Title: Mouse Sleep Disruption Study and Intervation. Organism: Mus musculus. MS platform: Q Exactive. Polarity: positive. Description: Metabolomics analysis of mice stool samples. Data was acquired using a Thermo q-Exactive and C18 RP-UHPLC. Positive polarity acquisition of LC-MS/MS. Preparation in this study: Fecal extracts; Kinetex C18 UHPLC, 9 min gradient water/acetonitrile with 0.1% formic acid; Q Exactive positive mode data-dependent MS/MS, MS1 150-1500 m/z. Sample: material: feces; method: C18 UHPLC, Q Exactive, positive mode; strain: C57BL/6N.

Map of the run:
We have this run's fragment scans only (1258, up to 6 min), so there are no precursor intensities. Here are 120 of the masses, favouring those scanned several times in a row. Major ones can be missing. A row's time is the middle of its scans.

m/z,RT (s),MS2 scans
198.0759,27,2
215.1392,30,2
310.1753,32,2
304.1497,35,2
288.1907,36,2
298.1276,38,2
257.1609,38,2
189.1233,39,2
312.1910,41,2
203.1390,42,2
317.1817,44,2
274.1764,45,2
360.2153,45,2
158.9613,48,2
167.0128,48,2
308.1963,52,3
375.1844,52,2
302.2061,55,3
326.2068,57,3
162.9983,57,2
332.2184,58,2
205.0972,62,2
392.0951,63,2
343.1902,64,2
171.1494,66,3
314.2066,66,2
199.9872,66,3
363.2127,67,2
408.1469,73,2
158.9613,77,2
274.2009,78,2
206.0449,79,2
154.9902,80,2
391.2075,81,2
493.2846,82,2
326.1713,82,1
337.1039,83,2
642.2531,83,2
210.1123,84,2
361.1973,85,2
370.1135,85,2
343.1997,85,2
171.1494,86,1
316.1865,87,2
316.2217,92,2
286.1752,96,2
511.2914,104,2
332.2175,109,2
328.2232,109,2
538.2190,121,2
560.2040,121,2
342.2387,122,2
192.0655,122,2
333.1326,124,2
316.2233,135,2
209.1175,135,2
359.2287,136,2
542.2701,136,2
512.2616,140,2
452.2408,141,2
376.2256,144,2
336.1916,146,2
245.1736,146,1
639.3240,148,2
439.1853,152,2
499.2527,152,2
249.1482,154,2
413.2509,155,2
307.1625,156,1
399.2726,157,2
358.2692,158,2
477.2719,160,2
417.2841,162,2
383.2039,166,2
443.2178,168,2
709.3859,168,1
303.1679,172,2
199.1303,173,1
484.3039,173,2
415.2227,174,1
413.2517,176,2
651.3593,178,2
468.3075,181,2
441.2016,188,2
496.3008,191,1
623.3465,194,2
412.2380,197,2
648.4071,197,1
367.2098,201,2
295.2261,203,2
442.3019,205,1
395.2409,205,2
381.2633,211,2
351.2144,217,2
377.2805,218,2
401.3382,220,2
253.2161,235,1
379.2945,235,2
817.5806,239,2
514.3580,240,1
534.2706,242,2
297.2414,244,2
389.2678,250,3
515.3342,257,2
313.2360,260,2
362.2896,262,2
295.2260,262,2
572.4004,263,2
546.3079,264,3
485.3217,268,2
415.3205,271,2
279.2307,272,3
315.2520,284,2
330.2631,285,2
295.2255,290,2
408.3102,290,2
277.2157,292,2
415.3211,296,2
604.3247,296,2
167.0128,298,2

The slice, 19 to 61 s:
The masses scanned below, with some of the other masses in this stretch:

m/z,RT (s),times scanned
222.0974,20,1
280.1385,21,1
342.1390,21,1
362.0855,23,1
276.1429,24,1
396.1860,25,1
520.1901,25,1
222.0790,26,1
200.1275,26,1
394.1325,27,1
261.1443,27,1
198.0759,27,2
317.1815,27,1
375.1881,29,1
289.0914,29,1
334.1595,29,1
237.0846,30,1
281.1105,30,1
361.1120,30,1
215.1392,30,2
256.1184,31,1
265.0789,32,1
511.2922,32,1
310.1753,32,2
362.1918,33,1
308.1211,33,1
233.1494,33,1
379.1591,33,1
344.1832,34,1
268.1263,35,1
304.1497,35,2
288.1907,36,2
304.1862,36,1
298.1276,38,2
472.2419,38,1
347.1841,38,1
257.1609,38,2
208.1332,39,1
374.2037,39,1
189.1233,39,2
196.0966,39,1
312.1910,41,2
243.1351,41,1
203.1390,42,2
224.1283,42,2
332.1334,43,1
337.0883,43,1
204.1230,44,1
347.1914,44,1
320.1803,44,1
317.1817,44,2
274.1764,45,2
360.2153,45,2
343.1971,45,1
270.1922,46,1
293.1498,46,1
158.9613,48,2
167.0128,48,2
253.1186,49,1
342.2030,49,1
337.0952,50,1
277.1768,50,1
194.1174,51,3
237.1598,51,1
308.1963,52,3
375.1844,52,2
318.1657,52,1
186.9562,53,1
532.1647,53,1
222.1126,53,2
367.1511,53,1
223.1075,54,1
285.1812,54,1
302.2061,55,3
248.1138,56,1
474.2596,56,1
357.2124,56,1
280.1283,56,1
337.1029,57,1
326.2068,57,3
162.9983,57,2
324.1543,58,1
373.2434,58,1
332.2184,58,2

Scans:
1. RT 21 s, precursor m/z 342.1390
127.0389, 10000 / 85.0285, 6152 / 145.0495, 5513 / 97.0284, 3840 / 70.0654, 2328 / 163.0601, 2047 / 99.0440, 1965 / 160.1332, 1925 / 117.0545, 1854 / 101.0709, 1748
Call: The ion is C12H24NO10+. Confidence 1.00.
Peaks:
163.0601 C6H11O5+ (loss of C6H13NO5)
160.1332 C8H18NO2+ (loss of C4H6O8)
145.0495 C6H9O4+ (loss of C6H15NO6)
127.0389 C6H7O3+
117.0545 C5H9O3+
99.0440 C5H7O2+
97.0284 C5H5O2+
85.0285 C4H5O2+

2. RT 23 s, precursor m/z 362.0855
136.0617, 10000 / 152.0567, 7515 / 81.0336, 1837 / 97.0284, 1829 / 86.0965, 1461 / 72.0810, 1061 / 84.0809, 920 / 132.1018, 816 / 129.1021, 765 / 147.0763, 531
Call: Best ion formula, uncertain: C11H17N5O7P+. Confidence 0.57.
Peaks:
152.0567 C5H6N5O+
147.0763 C5H11N2O3+
136.0617 C5H6N5+
132.1018 C6H14NO2+
129.1021 C6H13N2O+
97.0284 C5H5O2+
86.0965 C5H12N+
84.0809 C5H10N+
81.0336 C5H5O+
72.0810 C4H10N+

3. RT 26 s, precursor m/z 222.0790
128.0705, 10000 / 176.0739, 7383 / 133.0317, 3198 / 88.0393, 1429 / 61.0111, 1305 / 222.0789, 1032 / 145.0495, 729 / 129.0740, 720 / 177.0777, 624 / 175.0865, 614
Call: C8H16NO4S+; most likely C8H15NO4S as [M+H]+. No structure assigned. Confidence 1.00.
Peaks:
222.0789 C8H16NO4S+ precursor
176.0739 C7H14NO2S+ (loss of CH2O2)
145.0495 C6H9O4+ (loss of C2H7NS)
133.0317 C5H9O2S+ (loss of C3H7NO2)
128.0705 C6H10NO2+ (loss of C2H6O2S)
88.0393 C3H6NO2+ (loss of C5H10O2S)
61.0111 C2H5S+ (loss of C6H11NO4)

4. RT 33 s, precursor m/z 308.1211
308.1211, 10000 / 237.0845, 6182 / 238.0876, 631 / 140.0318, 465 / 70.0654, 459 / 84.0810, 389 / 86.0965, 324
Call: C12H19N3NaO5+; most likely C12H19N3O5 as [M+Na]+. No structure assigned. Confidence 0.99.
Peaks:
308.1211 C12H19N3NaO5+ precursor
237.0845 C9H14N2NaO4+ (loss of C3H5NO)
140.0318 C4H7NNaO3+ (loss of C8H12N2O2)
86.0965 C5H12N+
84.0810 C5H10N+
70.0654 C4H8N+

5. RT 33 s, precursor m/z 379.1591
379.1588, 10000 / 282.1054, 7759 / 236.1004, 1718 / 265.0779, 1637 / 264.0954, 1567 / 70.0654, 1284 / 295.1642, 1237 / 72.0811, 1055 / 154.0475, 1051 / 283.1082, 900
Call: C15H24N4NaO6+; most likely C15H24N4O6 as [M+Na]+. No structure assigned. Confidence 0.96.
Peaks:
379.1588 C15H24N4NaO6+ precursor
282.1054 C10H17N3NaO5+ (loss of C5H7NO)
265.0779 C10H14N2NaO5+ (loss of C5H10N2O)
264.0954 C10H15N3NaO4+ (loss of C5H9NO2)
236.1004 C9H15N3NaO3+ (loss of C6H9NO3)
154.0475 C5H9NNaO3+
72.0811 C4H10N+
70.0654 C4H8N+

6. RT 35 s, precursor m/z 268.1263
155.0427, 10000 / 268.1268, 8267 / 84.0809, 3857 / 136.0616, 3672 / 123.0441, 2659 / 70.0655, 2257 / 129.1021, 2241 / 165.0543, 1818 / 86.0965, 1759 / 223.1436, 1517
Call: C10H19N3NaO4+; most likely C10H19N3O4 as [M+Na]+. No structure assigned. Confidence 0.91. Class: Carboxylic acids and derivatives. This ion alone may not settle the call.
Peaks:
268.1268 C10H19N3NaO4+ precursor
165.0543 C9H9O3+
155.0427 C4H8N2NaO3+ (loss of C6H11NO)
129.1021 C6H13N2O+ (loss of C4H6NNaO3)
123.0441 C7H7O2+
86.0965 C5H12N+ (loss of C5H7N2NaO4)
84.0809 C5H10N+ (loss of C5H9N2NaO4)
70.0655 C4H8N+ (loss of C6H11N2NaO4)

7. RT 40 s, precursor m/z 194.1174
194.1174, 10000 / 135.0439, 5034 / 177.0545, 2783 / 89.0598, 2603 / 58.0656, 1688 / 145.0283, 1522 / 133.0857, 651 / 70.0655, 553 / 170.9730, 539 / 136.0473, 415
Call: The ion is C11H16NO2+. Confidence 0.93.
Ranked candidates for C11H16NO2 [M]+:
0.10 (4-carboxyphenyl)methyl-trimethylazanium, C[N+](C)(C)Cc1ccc(C(=O)O)cc1
0.90 something else
Peaks:
194.1174 C11H16NO2+ precursor
135.0439 C8H7O2+ (loss of C3H9N)
70.0655 C4H8N+ (loss of C7H8O2)
58.0656 C3H8N+ (loss of C8H8O2)

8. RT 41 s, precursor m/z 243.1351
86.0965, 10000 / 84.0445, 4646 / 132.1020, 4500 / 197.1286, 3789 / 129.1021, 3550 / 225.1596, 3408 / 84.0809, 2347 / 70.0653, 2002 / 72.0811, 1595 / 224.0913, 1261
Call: The ion is C11H19N2O4+. Confidence 1.00.
Peaks:
197.1286 C10H17N2O2+ (loss of CH2O2)
132.1020 C6H14NO2+ (loss of C5H5NO2)
129.1021 C6H13N2O+ (loss of C5H6O3)
86.0965 C5H12N+ (loss of C6H7NO4)
84.0809 C5H10N+ (loss of C6H9NO4)
84.0445 C4H6NO+ (loss of C7H13NO3)
72.0811 C4H10N+ (loss of C7H9NO4)
70.0653 C4H8N+ (loss of C7H11NO4)

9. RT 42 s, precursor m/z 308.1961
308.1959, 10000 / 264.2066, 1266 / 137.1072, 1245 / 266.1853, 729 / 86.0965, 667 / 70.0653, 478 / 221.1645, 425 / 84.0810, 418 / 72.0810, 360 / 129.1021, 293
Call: The ion is C16H26N3O3+. Confidence 0.99.
Peaks:
308.1959 C16H26N3O3+ precursor
266.1853 C14H24N3O2+ (loss of C2H2O)
264.2066 C15H26N3O+ (loss of CO2)
221.1645 C13H21N2O+ (loss of C3H5NO2)
137.1072 C8H13N2+ (loss of C8H13NO3)
129.1021 C6H13N2O+ (loss of C10H13NO2)
86.0965 C5H12N+
84.0810 C5H10N+
72.0810 C4H10N+
70.0653 C4H8N+

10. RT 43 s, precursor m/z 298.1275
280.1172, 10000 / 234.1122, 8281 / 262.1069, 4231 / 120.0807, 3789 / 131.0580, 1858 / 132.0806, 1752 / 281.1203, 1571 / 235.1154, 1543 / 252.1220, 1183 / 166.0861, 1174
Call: C14H20NO6+; most likely C14H19NO6 as [M+H]+. No structure assigned. Confidence 0.96. Class: Carboxylic acids and derivatives.
Ranked candidates for C14H19NO6 [M+H]+:
0.24 O=C(O)C(Cc1ccccc1)NCC1(O)OCC(O)C1O
0.19 O=C(O)C(Cc1ccccc1)NCC(=O)C(O)C(O)CO
0.57 something else
Peaks:
280.1172 C14H18NO5+ (loss of H2O)
262.1069 C14H16NO4+ (loss of 2 H2O)
252.1220 C13H18NO4+ (loss of CH2O2)
234.1122 C13H16NO3+ (loss of CH2O2 + H2O)
166.0861 C9H12NO2+ (loss of C5H8O4)
132.0806 C9H10N+ (loss of C5H10O6)
120.0807 C8H10N+ (loss of C6H10O6)

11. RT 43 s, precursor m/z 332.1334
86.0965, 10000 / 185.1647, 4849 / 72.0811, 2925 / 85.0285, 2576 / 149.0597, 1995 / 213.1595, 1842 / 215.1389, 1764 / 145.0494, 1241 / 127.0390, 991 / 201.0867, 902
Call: The ion is C14H22NO8+. Confidence 0.99.
Peaks:
149.0597 C9H9O2+ (loss of C5H13NO6)
145.0494 C6H9O4+ (loss of C8H13NO4)
127.0390 C6H7O3+
85.0285 C4H5O2+

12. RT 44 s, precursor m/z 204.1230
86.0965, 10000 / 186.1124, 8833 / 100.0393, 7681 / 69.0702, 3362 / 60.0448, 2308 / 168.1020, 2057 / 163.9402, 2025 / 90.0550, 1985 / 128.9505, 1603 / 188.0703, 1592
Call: The ion is C9H18NO4+. Confidence 1.00.
Peaks:
186.1124 C9H16NO3+ (loss of H2O)
168.1020 C9H14NO2+ (loss of 2 H2O)
100.0393 C4H6NO2+ (loss of C5H12O2)
90.0550 C3H8NO2+ (loss of C6H10O2)
86.0965 C5H12N+ (loss of C4H6O4)
69.0702 C5H9+ (loss of C4H9NO4)
60.0448 C2H6NO+ (loss of C7H12O3)

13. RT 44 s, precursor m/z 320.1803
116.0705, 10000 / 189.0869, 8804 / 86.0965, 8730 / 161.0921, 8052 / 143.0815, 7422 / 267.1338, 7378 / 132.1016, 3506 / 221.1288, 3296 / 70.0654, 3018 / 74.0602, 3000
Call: C13H26N3O6+; most likely C13H25N3O6 as [M+H]+. No structure assigned. Confidence 0.97.
Ranked candidates for C13H25N3O6 [M+H]+:
0.08 Ser-Thr-Ile, CCC(C)C(NC(=O)C(NC(=O)C(N)CO)C(C)O)C(=O)O
0.06 Ser-Thr-Leu, CC(C)CC(NC(=O)C(NC(=O)C(N)CO)C(C)O)C(=O)O
0.86 something else
Peaks:
267.1338 C13H19N2O4+ (loss of 2 H2O + NH3)
221.1288 C12H17N2O2+
189.0869 C7H13N2O4+ (loss of C6H13NO2)
161.0921 C6H13N2O3+ (loss of C7H13NO3)
143.0815 C6H11N2O2+ (loss of C7H15NO4)
132.1016 C6H14NO2+ (loss of C7H12N2O4)
116.0705 C5H10NO2+
86.0965 C5H12N+
74.0602 C3H8NO+
70.0654 C4H8N+

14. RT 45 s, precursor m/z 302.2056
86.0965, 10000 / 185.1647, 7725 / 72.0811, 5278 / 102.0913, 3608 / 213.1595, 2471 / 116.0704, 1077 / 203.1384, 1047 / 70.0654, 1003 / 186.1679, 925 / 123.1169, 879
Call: C14H28N3O4+; most likely C14H27N3O4 as [M+H]+. No structure assigned. Confidence 0.97.
Ranked candidates for C14H27N3O4 [M+H]+:
0.06 Ile-Val-Ala, CCC(C)C(N)C(=O)NC(C(=O)NC(C)C(=O)O)C(C)C
0.04 Val-Ile-Ala, CCC(C)C(NC(=O)C(N)C(C)C)C(=O)NC(C)C(=O)O
0.90 something else
Peaks:
213.1595 C11H21N2O2+ (loss of C3H7NO2)
203.1384 C9H19N2O3+ (loss of C5H9NO)
185.1647 C10H21N2O+ (loss of C4H7NO3)
123.1169 C9H15+ (loss of C5H13N3O4)
116.0704 C5H10NO2+ (loss of C9H18N2O2)
102.0913 C5H12NO+
86.0965 C5H12N+
72.0811 C4H10N+
70.0654 C4H8N+

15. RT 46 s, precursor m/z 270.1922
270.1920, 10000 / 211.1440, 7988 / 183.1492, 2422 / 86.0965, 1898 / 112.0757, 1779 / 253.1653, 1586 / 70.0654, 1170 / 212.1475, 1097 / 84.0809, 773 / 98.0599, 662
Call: C12H24N5O2+; most likely C12H23N5O2 as [M+H]+. No structure assigned. Confidence 0.93. Class: Carboxylic acids and derivatives.
Ranked candidates for C12H23N5O2 [M+H]+:
0.19 cyclo(L-Leu-Arg), CC(C)CC1NC(=O)C(CCCNC(=N)N)NC1=O
0.07 CCC(C)C1NC(=O)C(CCCNC(=N)N)NC1=O (in silico)
0.74 something else
Peaks:
270.1920 C12H24N5O2+ precursor
253.1653 C12H21N4O2+ (loss of NH3)
211.1440 C11H19N2O2+ (loss of CH5N3)
183.1492 C10H19N2O+ (loss of C2H5N3O)
112.0757 C6H10NO+ (loss of C6H14N4O)
98.0599 C5H8NO+ (loss of C7H16N4O)
86.0965 C5H12N+ (loss of C7H12N4O2)
84.0809 C5H10N+ (loss of C7H14N4O2)
70.0654 C4H8N+

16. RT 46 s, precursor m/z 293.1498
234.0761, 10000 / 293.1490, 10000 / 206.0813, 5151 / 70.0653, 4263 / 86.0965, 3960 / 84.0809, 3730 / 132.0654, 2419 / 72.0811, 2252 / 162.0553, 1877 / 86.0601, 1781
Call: Neutral losses: C3H9N to 234.0761. Low-mass fragments fit 132.0654 C5H10NO3+, 86.0965 C5H12N+, 86.0601 C4H8NO+, 84.0809 C5H10N+, 72.0811 C4H10N+, 70.0653 C4H8N+. Candidate ion formulas, none certain: C15H21N2O4+, score 0.32.

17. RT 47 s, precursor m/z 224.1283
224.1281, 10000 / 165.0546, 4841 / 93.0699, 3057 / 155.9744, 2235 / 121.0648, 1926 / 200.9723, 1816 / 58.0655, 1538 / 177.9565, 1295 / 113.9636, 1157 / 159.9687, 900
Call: The ion is C12H18NO3+. Confidence 1.00.
Peaks:
224.1281 C12H18NO3+ precursor
165.0546 C9H9O3+ (loss of C3H9N)
121.0648 C8H9O+ (loss of C4H9NO2)
93.0699 C7H9+ (loss of C5H9NO3)
58.0655 C3H8N+ (loss of C9H10O3)

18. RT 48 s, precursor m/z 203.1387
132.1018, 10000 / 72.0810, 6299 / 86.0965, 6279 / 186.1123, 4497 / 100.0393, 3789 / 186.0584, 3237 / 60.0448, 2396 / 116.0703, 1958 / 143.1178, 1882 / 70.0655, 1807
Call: The ion is C9H19N2O3+. Confidence 1.00.
Peaks:
186.1123 C9H16NO3+ (loss of NH3)
143.1178 C7H15N2O+ (loss of C2H4O2)
132.1018 C6H14NO2+ (loss of C3H5NO)
116.0703 C5H10NO2+ (loss of C4H9NO)
100.0393 C4H6NO2+ (loss of C5H13NO)
86.0965 C5H12N+ (loss of C4H7NO3)
72.0810 C4H10N+ (loss of C5H9NO3)
70.0655 C4H8N+ (loss of C5H11NO3)
60.0448 C2H6NO+ (loss of C7H13NO2)

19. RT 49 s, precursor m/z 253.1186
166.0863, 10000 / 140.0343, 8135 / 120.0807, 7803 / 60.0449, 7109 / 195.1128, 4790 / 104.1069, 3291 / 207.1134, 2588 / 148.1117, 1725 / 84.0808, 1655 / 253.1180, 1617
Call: Tentative: Ser-phe (C12H16N2O4, [M+H]+), C(Cc1ccccc1)(NC(=O)C(N)CO)C(=O)O, or a close isomer.
Peaks:
253.1180 C12H17N2O4+ precursor
207.1134 C11H15N2O2+ (loss of CH2O2)
195.1128 C10H15N2O2+ (loss of C2H2O2)
166.0863 C9H12NO2+ (loss of C3H5NO2)
120.0807 C8H10N+ (loss of C4H7NO4)
84.0808 C5H10N+ (loss of C7H7NO4)
60.0449 C2H6NO+ (loss of C10H11NO3)

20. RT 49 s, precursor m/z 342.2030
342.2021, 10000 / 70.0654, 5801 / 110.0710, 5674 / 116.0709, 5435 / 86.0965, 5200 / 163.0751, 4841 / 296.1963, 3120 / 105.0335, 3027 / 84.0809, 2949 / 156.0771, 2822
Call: The ion is C16H28N3O5+. Confidence 1.00.
Peaks:
342.2021 C16H28N3O5+ precursor
296.1963 C15H26N3O3+ (loss of CH2O2)
163.0751 C10H11O2+ (loss of C6H17N3O3)
156.0771 C6H10N3O2+ (loss of C10H18O3)
116.0709 C5H10NO2+
110.0710 C5H8N3+
105.0335 C7H5O+
86.0965 C5H12N+
84.0809 C5H10N+
70.0654 C4H8N+

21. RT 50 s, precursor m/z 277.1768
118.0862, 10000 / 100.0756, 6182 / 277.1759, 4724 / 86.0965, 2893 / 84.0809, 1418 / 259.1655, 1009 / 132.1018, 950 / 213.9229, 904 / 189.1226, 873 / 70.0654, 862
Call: C12H25N2O5+; most likely C12H24N2O5 as [M+H]+. No structure assigned. Confidence 0.98.
Peaks:
277.1759 C12H25N2O5+ precursor
259.1655 C12H23N2O4+ (loss of H2O)
189.1226 C8H17N2O3+ (loss of C4H8O2)
132.1018 C6H14NO2+ (loss of C6H11NO3)
118.0862 C5H12NO2+ (loss of C7H13NO3)
100.0756 C5H10NO+ (loss of C7H15NO4)
86.0965 C5H12N+ (loss of C7H13NO5)
84.0809 C5H10N+ (loss of C7H15NO5)
70.0654 C4H8N+

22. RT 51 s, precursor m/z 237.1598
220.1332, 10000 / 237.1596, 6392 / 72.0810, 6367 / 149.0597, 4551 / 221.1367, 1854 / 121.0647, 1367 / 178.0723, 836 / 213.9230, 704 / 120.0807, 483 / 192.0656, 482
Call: C13H21N2O2+; most likely C13H20N2O2 as [M+H]+. No structure assigned. Confidence 0.97.
Ranked candidates for C13H20N2O2 [M+H]+:
0.25 N-(4-aminobutyl)-3-(4-hydroxyphenyl)propanimidic acid, NCCCCNC(=O)CCc1ccc(O)cc1
0.10 NCCCCNC(=O)CCc1cccc(O)c1 (in silico)
0.08 N-(4-aminobutyl)-3-(2-hydroxyphenyl)propanamide, NCCCCNC(=O)CCc1ccccc1O
0.57 something else
Peaks:
237.1596 C13H21N2O2+ precursor
220.1332 C13H18NO2+ (loss of NH3)
149.0597 C9H9O2+ (loss of C4H12N2)
121.0647 C8H9O+ (loss of C5H12N2O)
120.0807 C8H10N+ (loss of C5H11NO2)
72.0810 C4H10N+ (loss of C9H11NO2)

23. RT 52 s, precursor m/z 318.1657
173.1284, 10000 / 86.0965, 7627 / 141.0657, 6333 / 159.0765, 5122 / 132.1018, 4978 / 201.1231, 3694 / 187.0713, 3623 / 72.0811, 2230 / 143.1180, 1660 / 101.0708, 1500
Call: C13H24N3O6+; most likely C13H23N3O6 as [M+H]+. No structure assigned. Confidence 0.99.
Peaks:
201.1231 C9H17N2O3+ (loss of C4H7NO3)
187.0713 C7H11N2O4+ (loss of C6H13NO2)
173.1284 C8H17N2O2+ (loss of C5H7NO4)
159.0765 C6H11N2O3+ (loss of C7H13NO3)
143.1180 C7H15N2O+ (loss of C6H9NO5)
141.0657 C6H9N2O2+ (loss of C7H15NO4)
132.1018 C6H14NO2+ (loss of C7H10N2O4)
101.0708 C4H9N2O+
86.0965 C5H12N+
72.0811 C4H10N+

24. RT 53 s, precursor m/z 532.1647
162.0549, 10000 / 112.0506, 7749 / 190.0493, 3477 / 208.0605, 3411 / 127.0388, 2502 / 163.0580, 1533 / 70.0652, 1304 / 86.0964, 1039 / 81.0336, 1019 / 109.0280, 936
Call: C22H30NO14+; most likely C22H29NO14 as [M+H]+. No structure assigned. Confidence 0.75.
Ranked candidates for C22H29NO14 [M+H]+:
0.29 O=C(O)CC1(OC2OC(COC3OC(CO)C(O)C(O)C3O)C(O)C(O)C2O)C(=O)Nc2ccccc21
0.71 something else
Peaks:
208.0605 C10H10NO4+
190.0493 C10H8NO3+
162.0549 C9H8NO2+
127.0388 C6H7O3+
109.0280 C6H5O2+
86.0964 C5H12N+
81.0336 C5H5O+
70.0652 C4H8N+

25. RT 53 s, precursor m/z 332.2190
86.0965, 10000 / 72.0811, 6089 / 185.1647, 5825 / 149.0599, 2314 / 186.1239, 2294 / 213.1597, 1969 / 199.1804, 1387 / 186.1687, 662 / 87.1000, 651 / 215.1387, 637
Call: C15H30N3O5+; most likely C15H29N3O5 as [M+H]+. No structure assigned. Confidence 0.96.
Ranked candidates for C15H29N3O5 [M+H]+:
0.09 Leu-Val-Thr, CC(C)CC(N)C(=O)NC(C(=O)NC(C(=O)O)C(C)O)C(C)C
0.03 Ile-Val-Thr, CCC(C)C(N)C(=O)NC(C(=O)NC(C(=O)O)C(C)O)C(C)C
0.88 something else
Peaks:
215.1387 C10H19N2O3+ (loss of C5H11NO2)
213.1597 C11H21N2O2+ (loss of C4H9NO3)
199.1804 C11H23N2O+ (loss of C4H7NO4)
186.1239 C8H16N3O2+ (loss of C7H14O3)
185.1647 C10H21N2O+ (loss of C5H9NO4)
149.0599 C9H9O2+
86.0965 C5H12N+
72.0811 C4H10N+

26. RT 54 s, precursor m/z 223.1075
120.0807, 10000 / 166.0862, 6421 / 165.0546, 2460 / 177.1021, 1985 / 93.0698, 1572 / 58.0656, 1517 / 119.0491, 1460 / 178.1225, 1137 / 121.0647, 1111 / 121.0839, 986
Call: Formula C11H14N2O3, ion [M+H]+. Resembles Glycyl-L-phenylalanine (NCC(=O)NC(Cc1ccccc1)C(=O)O) but not peak for peak; possibly an isomer.
Peaks:
177.1021 C10H13N2O+ (loss of CH2O2)
166.0862 C9H12NO2+ (loss of C2H3NO)
165.0546 C9H9O3+ (loss of C2H6N2)
121.0647 C8H9O+ (loss of C3H6N2O2)
120.0807 C8H10N+ (loss of C3H5NO3)
119.0491 C8H7O+ (loss of C3H8N2O2)
93.0698 C7H9+ (loss of C4H6N2O3)
58.0656 C3H8N+ (loss of C8H7NO3)

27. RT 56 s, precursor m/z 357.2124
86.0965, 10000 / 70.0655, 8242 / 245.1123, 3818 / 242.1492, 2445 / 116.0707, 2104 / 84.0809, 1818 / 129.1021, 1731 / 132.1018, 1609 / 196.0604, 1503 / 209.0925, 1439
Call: C16H29N4O5+; most likely C16H28N4O5 as [M+H]+. No structure assigned. Confidence 0.97.
Peaks:
245.1123 C10H17N2O5+ (loss of C6H12N2)
242.1492 C11H20N3O3+ (loss of C5H9NO2)
209.0925 C10H13N2O3+ (loss of C6H16N2O2)
196.0604 C9H10NO4+ (loss of C7H19N3O)
132.1018 C6H14NO2+
129.1021 C6H13N2O+
116.0707 C5H10NO2+
86.0965 C5H12N+
84.0809 C5H10N+
70.0655 C4H8N+

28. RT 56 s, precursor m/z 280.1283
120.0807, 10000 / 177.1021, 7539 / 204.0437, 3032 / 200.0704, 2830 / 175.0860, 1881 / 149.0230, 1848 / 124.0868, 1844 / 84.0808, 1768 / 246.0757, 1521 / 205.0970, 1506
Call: C13H18N3O4+; most likely C13H17N3O4 as [M+H]+. No structure assigned. Confidence 0.97.
Ranked candidates for C13H17N3O4 [M+H]+:
0.12 asparaginyl-phenylalanine, NC(=O)CC(N)C(=O)NC(Cc1ccccc1)C(=O)O
0.05 Gly-Phe-Gly, NCC(=O)NC(Cc1ccccc1)C(=O)NCC(=O)O
0.83 something else
Peaks:
205.0970 C11H13N2O2+ (loss of C2H5NO2)
200.0704 C12H10NO2+
177.1021 C10H13N2O+ (loss of C3H5NO3)
175.0860 C10H11N2O+ (loss of C3H7NO3)
149.0230 C8H5O3+ (loss of C5H13N3O)
124.0868 C6H10N3+ (loss of C7H8O4)
120.0807 C8H10N+ (loss of C5H8N2O4)
84.0808 C5H10N+ (loss of C8H8N2O4)

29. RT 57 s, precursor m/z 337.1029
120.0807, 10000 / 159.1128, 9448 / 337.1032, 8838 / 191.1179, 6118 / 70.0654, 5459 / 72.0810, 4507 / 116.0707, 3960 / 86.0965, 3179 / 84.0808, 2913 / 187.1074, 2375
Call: Low-mass fragments fit 120.0807 C8H10N+, 116.0707 C5H10NO2+, 86.0965 C5H12N+, 84.0808 C5H10N+, 72.0810 C4H10N+, 70.0654 C4H8N+. Candidate ion formulas, none certain: C15H17N2O7+, score 0.39; C16H21N2O2S2+, score 0.14.

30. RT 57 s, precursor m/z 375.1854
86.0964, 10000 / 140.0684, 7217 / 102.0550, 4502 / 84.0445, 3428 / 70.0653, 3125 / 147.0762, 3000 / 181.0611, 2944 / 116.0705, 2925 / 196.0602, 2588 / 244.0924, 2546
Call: C15H27N4O7+; most likely C15H26N4O7 as [M+H]+. No structure assigned. A better scan would help confirm this. Confidence 0.81.
Peaks:
244.0924 C9H14N3O5+ (loss of C6H13NO2)
196.0602 C9H10NO4+ (loss of C6H17N3O3)
181.0611 C8H9N2O3+ (loss of C7H18N2O4)
147.0762 C5H11N2O3+
140.0684 C5H8N4O+•
116.0705 C5H10NO2+
102.0550 C4H8NO2+
86.0964 C5H12N+
84.0445 C4H6NO+
70.0653 C4H8N+

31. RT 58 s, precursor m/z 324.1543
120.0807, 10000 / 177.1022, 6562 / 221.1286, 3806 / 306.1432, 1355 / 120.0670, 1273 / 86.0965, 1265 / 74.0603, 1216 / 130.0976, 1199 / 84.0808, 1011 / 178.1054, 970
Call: Tentatively Gly-Phe-Thr, CC(O)C(NC(=O)C(Cc1ccccc1)NC(=O)CN)C(=O)O or a related isomer (C15H21N3O5, [M+H]+). Confidence 0.59.
Peaks:
306.1432 C15H20N3O4+ (loss of H2O)
221.1286 C12H17N2O2+ (loss of C3H5NO3)
177.1022 C10H13N2O+ (loss of C5H9NO4)
130.0976 C5H12N3O+ (loss of C10H10O4)
120.0807 C8H10N+
86.0965 C5H12N+
84.0808 C5H10N+
74.0603 C3H8NO+

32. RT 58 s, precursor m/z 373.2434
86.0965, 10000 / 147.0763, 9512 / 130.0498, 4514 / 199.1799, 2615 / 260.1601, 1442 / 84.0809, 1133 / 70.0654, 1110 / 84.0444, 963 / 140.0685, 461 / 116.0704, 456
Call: C17H33N4O5+; most likely C17H32N4O5 as [M+H]+. No structure assigned. Confidence 0.98. Class: Polypeptides.
Ranked candidates for C17H32N4O5 [M+H]+:
0.12 Leu-Leu-Gln, CC(C)CC(N)C(=O)NC(CC(C)C)C(=O)NC(CCC(N)=O)C(=O)O
0.09 Ile-Ile-Gln, CCC(C)C(N)C(=O)NC(C(=O)NC(CCC(N)=O)C(=O)O)C(C)CC
0.08 Leu-Ile-Gln, CCC(C)C(NC(=O)C(N)CC(C)C)C(=O)NC(CCC(N)=O)C(=O)O
0.07 Ile-Leu-Gln, CCC(C)C(N)C(=O)NC(CC(C)C)C(=O)NC(CCC(N)=O)C(=O)O
0.64 something else
Peaks:
260.1601 C11H22N3O4+ (loss of C6H11NO)
199.1799 C11H23N2O+ (loss of C6H10N2O4)
147.0763 C5H11N2O3+
130.0498 C5H8NO3+
116.0704 C5H10NO2+
86.0965 C5H12N+
84.0809 C5H10N+
84.0444 C4H6NO+
70.0654 C4H8N+

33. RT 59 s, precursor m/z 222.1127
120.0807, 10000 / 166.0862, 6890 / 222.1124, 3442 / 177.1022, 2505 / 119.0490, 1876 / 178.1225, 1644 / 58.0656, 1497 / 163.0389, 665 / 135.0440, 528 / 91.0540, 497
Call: [M+H]+ of C12H15NO3; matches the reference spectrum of CCC(=O)NC(Cc1ccccc1)C(=O)O.
Peaks:
222.1124 C12H16NO3+ precursor
178.1225 C11H16NO+ (loss of CO2)
166.0862 C9H12NO2+ from *NC(Cc1ccccc1)C(=O)O
163.0389 C9H7O3+ (loss of C3H9N)
135.0440 C8H7O2+ (loss of C4H9NO)
120.0807 C8H10N+ phenylalanine immonium
119.0490 C8H7O+ (loss of C4H9NO2)
91.0540 C7H7+ benzyl/tropylium
58.0656 C3H8N+ (loss of C9H8O3)

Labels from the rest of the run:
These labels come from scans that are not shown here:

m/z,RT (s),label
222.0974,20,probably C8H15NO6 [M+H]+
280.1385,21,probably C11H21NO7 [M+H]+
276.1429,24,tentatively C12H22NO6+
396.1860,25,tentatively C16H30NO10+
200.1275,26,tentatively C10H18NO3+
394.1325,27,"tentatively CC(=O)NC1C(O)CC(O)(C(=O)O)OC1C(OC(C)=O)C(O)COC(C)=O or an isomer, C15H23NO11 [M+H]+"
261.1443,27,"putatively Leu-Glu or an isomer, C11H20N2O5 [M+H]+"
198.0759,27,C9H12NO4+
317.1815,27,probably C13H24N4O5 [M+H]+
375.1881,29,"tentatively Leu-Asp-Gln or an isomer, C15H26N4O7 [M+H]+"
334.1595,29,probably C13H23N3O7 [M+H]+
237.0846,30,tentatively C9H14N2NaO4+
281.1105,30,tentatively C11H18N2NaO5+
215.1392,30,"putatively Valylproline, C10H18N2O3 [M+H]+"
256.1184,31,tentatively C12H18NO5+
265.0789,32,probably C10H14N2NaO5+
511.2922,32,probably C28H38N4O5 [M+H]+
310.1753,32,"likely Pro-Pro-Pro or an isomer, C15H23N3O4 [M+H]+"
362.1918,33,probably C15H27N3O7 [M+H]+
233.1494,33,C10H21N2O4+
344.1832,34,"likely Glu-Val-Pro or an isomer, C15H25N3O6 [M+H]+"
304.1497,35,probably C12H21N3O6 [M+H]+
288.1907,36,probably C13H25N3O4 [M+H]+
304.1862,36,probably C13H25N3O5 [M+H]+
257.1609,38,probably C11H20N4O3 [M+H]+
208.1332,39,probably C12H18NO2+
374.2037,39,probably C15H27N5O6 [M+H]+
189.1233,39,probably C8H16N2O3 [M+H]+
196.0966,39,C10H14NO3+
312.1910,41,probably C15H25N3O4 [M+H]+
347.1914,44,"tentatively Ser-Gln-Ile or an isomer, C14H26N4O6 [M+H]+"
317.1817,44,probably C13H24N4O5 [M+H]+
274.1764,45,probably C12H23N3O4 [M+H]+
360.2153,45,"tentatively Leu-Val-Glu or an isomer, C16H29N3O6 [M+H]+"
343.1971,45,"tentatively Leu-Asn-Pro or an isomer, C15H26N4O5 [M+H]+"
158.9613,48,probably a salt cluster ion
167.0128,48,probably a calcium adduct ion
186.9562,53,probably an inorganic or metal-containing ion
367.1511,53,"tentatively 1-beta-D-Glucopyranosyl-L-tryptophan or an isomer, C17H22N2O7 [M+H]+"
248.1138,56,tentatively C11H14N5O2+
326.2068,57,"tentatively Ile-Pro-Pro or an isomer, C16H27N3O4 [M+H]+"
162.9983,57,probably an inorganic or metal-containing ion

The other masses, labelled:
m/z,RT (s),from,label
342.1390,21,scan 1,C12H24NO10+
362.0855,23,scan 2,tentatively C11H17N5O7P+
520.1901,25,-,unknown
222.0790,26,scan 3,probably C8H15NO4S [M+H]+
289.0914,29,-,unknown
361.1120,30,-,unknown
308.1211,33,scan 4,probably C12H19N3O5 [M+Na]+
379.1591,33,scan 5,probably C15H24N4O6 [M+Na]+
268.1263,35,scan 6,probably C10H19N3O4 [M+Na]+
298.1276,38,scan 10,probably C14H19NO6 [M+H]+
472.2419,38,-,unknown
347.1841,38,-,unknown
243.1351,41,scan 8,C11H19N2O4+
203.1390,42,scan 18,C9H19N2O3+
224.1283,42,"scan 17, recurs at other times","C12H18NO3+ (perhaps background, or a peak's tail)"
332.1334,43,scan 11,C14H22NO8+
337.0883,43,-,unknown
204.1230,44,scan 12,C9H18NO4+
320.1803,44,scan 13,probably C13H25N3O6 [M+H]+
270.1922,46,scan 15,probably C12H23N5O2 [M+H]+
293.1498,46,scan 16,unknown
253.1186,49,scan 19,"tentatively Ser-phe or an isomer, C12H16N2O4 [M+H]+"
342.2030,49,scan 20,C16H28N3O5+
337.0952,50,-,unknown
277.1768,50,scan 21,probably C12H24N2O5 [M+H]+
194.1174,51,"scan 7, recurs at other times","C11H16NO2+ (perhaps background, or a peak's tail)"
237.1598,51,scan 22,probably C13H20N2O2 [M+H]+
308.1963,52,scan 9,C16H26N3O3+
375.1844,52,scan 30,probably C15H26N4O7 [M+H]+
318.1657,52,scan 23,probably C13H23N3O6 [M+H]+
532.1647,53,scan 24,probably C22H29NO14 [M+H]+
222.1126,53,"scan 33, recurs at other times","putatively CCC(=O)NC(Cc1ccccc1)C(=O)O, C12H15NO3 [M+H]+ (perhaps background, or a peak's tail)"
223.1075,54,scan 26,"tentatively Glycyl-L-phenylalanine or an isomer, C11H14N2O3 [M+H]+"
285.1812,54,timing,probably [M+H-NH3]+ of the molecule that gives 302.2061 (C14H27N3O4)
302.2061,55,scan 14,probably C14H27N3O4 [M+H]+
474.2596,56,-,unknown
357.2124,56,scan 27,probably C16H28N4O5 [M+H]+
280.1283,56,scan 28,probably C13H17N3O4 [M+H]+
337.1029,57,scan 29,unknown
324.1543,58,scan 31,"tentatively Gly-Phe-Thr or an isomer, C15H21N3O5 [M+H]+"
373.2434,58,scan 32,probably C17H32N4O5 [M+H]+
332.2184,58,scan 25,probably C15H29N3O5 [M+H]+

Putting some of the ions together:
- At 55 s, 2 masses probably come from one molecule, C14H27N3O4: 302.2061 [M+H]+ and 285.1812 [M+H-NH3]+.